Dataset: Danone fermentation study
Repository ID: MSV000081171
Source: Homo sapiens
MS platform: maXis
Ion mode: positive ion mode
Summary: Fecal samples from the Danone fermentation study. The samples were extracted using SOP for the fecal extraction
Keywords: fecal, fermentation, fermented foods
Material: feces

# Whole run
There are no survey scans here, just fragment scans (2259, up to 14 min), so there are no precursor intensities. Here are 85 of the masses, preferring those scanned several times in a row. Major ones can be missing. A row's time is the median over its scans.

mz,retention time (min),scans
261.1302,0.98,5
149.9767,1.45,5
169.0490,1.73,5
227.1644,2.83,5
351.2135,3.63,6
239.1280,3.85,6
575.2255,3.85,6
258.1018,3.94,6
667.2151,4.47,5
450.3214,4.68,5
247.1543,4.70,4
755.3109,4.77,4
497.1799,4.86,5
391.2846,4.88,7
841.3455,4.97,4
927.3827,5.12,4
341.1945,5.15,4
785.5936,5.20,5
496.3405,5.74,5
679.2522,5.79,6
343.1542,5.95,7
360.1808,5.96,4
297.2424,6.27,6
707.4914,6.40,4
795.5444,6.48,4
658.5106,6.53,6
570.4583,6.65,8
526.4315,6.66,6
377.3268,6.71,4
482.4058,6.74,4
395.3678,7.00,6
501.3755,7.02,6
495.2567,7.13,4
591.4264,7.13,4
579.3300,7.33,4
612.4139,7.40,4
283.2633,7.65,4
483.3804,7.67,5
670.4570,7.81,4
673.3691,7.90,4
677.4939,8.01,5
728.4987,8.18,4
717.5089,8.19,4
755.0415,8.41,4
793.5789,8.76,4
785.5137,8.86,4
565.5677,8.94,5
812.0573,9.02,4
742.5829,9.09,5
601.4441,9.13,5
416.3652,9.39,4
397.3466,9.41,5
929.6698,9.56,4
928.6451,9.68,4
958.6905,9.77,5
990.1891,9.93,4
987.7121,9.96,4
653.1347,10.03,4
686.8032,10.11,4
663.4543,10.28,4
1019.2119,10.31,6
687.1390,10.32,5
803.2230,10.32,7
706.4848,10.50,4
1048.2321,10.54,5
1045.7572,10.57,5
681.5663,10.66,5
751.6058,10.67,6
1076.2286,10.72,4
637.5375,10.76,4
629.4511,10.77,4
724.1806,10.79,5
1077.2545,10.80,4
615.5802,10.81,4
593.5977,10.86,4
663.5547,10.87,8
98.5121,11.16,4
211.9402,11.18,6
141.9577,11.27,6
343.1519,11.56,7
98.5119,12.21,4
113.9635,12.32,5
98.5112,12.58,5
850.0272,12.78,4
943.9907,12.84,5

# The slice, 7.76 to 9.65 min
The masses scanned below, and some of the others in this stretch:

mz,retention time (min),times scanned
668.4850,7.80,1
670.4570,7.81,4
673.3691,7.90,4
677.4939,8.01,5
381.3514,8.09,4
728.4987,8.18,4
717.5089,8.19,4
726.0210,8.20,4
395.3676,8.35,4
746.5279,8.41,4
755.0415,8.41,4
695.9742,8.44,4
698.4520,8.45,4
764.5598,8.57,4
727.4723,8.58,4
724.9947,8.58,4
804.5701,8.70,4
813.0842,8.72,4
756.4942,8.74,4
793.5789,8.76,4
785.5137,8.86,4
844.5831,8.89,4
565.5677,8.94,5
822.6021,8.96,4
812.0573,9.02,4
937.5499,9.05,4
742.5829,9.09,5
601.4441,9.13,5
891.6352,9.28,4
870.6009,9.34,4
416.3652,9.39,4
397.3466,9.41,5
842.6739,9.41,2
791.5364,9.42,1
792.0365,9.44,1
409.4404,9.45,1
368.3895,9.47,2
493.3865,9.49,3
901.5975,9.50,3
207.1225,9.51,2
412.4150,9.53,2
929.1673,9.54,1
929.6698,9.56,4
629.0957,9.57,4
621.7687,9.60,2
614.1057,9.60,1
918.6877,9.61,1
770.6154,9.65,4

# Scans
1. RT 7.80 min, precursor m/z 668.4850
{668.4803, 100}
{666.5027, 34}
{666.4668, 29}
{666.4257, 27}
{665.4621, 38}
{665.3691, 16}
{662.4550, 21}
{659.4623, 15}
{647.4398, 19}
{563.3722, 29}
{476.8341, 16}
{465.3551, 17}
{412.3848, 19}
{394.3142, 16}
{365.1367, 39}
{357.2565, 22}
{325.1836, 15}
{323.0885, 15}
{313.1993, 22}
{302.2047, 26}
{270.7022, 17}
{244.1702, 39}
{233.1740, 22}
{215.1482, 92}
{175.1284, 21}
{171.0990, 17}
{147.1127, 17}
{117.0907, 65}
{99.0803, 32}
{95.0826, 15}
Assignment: Low-mass fragments fit 147.1127 C6H15N2O2+, 117.0907 C6H13O2+, 99.0803 C6H11O+.

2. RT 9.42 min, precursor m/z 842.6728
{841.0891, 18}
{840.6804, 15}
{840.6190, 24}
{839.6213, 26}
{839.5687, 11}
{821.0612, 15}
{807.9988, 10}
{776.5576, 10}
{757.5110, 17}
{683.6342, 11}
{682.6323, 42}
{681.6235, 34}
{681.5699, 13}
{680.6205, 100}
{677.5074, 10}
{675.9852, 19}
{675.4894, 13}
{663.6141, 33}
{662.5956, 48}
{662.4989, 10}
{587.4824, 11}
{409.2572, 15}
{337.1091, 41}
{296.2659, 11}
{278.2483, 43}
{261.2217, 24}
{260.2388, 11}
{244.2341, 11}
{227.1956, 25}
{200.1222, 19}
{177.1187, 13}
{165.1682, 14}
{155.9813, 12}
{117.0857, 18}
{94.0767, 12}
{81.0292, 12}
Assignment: Best ion formula, uncertain: C48H92NO10+. This scan alone may not settle the call.

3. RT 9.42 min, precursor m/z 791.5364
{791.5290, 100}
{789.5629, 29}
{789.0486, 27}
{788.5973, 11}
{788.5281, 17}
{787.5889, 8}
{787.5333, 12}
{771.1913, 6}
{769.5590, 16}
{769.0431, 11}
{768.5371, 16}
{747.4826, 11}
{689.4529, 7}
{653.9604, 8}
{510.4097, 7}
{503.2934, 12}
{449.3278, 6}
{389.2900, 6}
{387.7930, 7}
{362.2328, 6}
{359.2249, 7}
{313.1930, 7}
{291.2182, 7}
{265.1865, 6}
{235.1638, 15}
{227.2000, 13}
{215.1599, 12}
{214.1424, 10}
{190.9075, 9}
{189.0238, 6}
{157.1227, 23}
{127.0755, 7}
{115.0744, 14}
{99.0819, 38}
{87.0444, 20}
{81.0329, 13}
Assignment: Low-mass fragments fit 157.1227 C9H17O2+, 127.0755 C7H11O2+, 87.0444 C4H7O2+.

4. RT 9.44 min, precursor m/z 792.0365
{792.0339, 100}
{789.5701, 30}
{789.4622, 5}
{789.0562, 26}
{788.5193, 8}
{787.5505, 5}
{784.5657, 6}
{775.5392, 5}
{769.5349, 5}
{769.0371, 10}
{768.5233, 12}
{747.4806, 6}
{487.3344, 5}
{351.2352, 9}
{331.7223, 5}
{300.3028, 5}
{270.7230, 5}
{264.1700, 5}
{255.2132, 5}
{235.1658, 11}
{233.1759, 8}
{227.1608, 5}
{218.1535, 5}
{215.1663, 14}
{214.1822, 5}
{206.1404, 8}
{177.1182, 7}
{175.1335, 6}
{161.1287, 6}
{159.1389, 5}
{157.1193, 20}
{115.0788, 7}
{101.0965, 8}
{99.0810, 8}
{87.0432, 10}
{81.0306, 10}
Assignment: Low-mass fragments fit 161.1287 C7H17N2O2+, 101.0965 C6H13O+, 99.0810 C6H11O+.

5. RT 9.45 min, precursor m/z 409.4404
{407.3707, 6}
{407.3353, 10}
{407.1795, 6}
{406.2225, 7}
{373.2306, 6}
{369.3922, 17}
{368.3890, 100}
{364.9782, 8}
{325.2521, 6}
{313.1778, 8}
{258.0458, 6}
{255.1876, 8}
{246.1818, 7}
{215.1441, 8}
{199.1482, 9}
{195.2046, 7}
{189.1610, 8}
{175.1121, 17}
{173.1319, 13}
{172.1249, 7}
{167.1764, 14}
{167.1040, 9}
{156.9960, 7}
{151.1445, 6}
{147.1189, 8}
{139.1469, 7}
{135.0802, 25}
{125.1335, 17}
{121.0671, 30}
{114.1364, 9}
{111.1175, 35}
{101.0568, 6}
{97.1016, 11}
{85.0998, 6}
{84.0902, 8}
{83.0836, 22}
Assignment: Low-mass fragments fit 173.1319 C13H17+, 135.0802 C9H11O+, 97.1016 C7H13+.

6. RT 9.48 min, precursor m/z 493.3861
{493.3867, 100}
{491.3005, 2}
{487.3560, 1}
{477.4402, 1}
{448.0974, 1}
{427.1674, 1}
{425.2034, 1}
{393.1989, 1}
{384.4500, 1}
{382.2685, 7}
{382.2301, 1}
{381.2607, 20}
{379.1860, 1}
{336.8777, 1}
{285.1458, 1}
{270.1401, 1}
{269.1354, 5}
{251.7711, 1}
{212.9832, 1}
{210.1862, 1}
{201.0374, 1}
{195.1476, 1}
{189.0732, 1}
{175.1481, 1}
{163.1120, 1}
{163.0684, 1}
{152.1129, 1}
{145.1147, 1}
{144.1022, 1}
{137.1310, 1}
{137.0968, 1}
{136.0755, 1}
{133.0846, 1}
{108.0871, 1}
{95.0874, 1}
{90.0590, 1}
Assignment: Best ion formula, uncertain: C28H54NaO5+. (p = 0.57).
Peaks:
- 163.1120 = C11H15O+
- 175.1481 = C13H19+
- 189.0732 = C6H14NaO5+
- 269.1354 = C12H22NaO5+
- 381.2607 = C20H38NaO5+ (C8H16 lost)
- 493.3867 = precursor

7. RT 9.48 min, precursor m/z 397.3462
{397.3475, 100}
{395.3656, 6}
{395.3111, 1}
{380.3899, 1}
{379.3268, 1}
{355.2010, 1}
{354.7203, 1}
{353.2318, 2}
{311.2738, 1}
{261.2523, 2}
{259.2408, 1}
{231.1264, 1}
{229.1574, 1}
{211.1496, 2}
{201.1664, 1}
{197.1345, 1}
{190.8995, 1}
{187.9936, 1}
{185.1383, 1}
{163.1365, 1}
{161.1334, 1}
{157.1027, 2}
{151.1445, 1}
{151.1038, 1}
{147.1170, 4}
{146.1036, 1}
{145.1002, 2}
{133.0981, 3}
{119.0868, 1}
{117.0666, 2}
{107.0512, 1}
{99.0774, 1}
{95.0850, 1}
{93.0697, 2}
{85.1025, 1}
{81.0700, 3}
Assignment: Best ion formula, uncertain: C28H45O+.

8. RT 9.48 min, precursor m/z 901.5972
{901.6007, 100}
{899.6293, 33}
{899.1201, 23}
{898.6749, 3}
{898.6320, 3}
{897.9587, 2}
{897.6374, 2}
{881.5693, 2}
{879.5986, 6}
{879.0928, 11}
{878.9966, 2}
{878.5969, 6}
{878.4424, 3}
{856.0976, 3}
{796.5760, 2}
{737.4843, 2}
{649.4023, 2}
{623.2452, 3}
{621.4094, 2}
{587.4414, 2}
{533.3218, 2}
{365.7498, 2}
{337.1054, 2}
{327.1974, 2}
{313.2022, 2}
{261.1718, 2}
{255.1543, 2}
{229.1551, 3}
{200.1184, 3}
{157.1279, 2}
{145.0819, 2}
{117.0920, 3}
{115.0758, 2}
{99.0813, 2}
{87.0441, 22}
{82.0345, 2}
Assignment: Low-mass fragments fit 115.0758 C6H11O2+, 87.0441 C4H7O2+.

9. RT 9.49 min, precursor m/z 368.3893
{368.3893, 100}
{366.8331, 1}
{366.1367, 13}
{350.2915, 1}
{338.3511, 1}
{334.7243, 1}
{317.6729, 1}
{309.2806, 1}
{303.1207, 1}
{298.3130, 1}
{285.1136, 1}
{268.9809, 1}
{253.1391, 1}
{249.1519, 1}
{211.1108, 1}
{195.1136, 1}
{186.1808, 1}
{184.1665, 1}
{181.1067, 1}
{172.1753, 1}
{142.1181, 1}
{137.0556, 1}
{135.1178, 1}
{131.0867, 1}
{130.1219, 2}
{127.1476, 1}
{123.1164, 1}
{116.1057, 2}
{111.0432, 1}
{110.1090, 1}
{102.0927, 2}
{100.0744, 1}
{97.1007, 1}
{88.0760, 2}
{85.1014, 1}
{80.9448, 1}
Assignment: Best ion formula, uncertain: C24H50NO+. The call may need more than this one scan.

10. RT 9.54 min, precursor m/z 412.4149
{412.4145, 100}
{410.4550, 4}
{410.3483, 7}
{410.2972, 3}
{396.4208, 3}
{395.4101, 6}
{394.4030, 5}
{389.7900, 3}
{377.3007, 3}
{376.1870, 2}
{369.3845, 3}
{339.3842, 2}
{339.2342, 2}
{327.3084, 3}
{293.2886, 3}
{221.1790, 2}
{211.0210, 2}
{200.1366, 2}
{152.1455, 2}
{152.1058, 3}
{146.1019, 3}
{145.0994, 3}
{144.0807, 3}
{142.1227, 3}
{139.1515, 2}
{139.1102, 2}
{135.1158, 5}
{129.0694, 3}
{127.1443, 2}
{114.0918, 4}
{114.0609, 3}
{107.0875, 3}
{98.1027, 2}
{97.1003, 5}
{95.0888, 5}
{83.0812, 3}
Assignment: Best ion formula, uncertain: C26H54NO2+.

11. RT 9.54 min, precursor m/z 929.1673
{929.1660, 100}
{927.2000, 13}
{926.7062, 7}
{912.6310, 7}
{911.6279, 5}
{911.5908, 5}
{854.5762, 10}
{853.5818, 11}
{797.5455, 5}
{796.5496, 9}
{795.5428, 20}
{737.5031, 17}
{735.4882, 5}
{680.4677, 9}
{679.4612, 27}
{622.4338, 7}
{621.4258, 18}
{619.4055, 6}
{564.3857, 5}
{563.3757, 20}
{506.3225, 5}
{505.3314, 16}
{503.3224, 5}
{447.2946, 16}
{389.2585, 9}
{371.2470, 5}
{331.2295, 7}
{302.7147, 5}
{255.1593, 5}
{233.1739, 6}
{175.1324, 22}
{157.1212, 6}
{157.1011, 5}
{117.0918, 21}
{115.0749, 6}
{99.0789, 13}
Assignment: Low-mass fragments fit 157.1011 C12H13+, 115.0749 C6H11O2+.

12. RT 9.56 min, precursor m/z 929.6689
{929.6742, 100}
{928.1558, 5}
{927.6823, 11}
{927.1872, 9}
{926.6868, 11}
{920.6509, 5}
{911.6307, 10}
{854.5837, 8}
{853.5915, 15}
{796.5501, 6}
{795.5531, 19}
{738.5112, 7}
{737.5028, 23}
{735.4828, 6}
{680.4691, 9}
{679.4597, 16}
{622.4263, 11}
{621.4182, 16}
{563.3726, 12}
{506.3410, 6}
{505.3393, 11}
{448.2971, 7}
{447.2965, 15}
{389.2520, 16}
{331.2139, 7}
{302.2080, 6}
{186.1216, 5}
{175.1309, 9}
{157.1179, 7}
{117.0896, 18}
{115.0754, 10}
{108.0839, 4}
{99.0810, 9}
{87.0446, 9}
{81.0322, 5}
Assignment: Low-mass fragments fit 115.0754 C6H11O2+, 87.0446 C4H7O2+.

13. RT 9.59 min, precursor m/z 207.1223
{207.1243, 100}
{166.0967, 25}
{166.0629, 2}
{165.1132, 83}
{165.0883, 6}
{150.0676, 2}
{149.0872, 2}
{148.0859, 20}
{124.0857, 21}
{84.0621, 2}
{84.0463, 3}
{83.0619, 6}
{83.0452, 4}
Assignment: Low-mass fragments fit 166.0967 C8H12N3O+, 165.1132 C8H13N4+.

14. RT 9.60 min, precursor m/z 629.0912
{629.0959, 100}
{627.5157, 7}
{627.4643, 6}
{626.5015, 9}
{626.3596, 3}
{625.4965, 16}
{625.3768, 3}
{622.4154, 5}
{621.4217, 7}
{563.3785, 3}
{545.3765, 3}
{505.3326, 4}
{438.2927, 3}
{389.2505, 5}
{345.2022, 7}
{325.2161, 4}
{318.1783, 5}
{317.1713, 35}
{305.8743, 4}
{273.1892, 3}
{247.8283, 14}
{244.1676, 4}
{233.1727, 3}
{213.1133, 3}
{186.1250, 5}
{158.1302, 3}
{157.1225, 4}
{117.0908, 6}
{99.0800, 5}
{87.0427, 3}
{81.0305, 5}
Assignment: Low-mass fragments fit 157.1225 C9H17O2+, 117.0908 C6H13O2+.

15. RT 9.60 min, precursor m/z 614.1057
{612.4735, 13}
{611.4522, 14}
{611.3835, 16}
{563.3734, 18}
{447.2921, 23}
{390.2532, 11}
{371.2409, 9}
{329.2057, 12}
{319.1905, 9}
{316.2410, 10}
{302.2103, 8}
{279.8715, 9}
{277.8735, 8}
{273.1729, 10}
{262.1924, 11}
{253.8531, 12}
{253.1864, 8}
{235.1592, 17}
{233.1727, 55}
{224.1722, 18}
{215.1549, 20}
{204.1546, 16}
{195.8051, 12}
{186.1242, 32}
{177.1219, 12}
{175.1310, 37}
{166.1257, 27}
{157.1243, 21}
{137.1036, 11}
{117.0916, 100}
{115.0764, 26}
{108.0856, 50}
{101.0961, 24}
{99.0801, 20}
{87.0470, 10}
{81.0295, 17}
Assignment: Low-mass fragments fit 101.0961 C6H13O+, 99.0801 C6H11O+.

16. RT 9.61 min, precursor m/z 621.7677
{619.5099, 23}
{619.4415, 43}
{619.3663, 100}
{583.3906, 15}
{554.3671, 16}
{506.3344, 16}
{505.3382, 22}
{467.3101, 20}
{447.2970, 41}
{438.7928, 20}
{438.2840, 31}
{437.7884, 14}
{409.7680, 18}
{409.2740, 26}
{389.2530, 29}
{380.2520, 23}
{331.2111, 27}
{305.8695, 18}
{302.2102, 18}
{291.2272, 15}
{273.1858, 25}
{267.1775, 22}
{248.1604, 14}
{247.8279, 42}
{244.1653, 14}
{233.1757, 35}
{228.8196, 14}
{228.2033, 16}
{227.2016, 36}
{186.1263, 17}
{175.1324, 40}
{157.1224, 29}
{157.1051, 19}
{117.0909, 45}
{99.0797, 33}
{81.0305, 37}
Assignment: Low-mass fragments fit 157.1224 C9H17O2+, 117.0909 C6H13O2+.

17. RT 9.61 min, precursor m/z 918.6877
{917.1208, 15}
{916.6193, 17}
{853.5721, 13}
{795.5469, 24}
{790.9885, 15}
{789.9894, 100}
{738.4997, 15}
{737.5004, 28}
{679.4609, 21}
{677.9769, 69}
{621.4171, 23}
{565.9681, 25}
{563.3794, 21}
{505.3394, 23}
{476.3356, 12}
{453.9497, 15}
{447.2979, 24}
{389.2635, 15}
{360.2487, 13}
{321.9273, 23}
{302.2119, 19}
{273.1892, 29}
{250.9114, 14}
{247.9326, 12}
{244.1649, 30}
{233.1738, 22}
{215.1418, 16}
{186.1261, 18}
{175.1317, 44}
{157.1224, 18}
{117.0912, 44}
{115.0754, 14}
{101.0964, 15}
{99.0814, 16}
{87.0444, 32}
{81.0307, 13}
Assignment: Low-mass fragments fit 157.1224 C9H17O2+, 117.0912 C6H13O2+, 115.0754 C6H11O2+, 101.0964 C6H13O+, 87.0444 C4H7O2+.

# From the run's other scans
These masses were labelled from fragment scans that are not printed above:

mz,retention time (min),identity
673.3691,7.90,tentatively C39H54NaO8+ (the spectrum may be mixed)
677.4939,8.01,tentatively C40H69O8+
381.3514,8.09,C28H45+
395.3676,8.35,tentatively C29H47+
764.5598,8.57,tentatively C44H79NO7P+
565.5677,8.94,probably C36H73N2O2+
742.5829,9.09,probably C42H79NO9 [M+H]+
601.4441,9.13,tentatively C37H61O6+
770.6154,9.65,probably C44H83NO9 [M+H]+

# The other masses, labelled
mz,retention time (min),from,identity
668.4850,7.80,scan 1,no label
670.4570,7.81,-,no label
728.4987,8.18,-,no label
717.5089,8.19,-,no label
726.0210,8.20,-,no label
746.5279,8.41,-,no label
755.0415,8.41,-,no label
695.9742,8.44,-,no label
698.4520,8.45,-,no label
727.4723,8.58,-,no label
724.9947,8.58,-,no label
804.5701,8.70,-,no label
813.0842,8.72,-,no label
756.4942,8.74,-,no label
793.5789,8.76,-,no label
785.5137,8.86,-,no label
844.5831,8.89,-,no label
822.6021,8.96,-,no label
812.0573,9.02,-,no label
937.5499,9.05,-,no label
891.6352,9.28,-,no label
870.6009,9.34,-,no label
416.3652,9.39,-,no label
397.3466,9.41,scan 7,tentatively C28H45O+
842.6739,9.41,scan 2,tentatively C48H92NO10+
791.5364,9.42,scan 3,no label
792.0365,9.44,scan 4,no label
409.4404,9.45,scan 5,no label
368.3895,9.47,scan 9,tentatively C24H50NO+
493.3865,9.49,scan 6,tentatively C28H54NaO5+
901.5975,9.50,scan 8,no label
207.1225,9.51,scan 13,no label
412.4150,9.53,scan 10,tentatively C26H54NO2+
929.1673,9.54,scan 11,no label
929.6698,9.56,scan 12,no label
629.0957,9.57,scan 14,no label
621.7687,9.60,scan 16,no label
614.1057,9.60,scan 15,no label
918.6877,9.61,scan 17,no label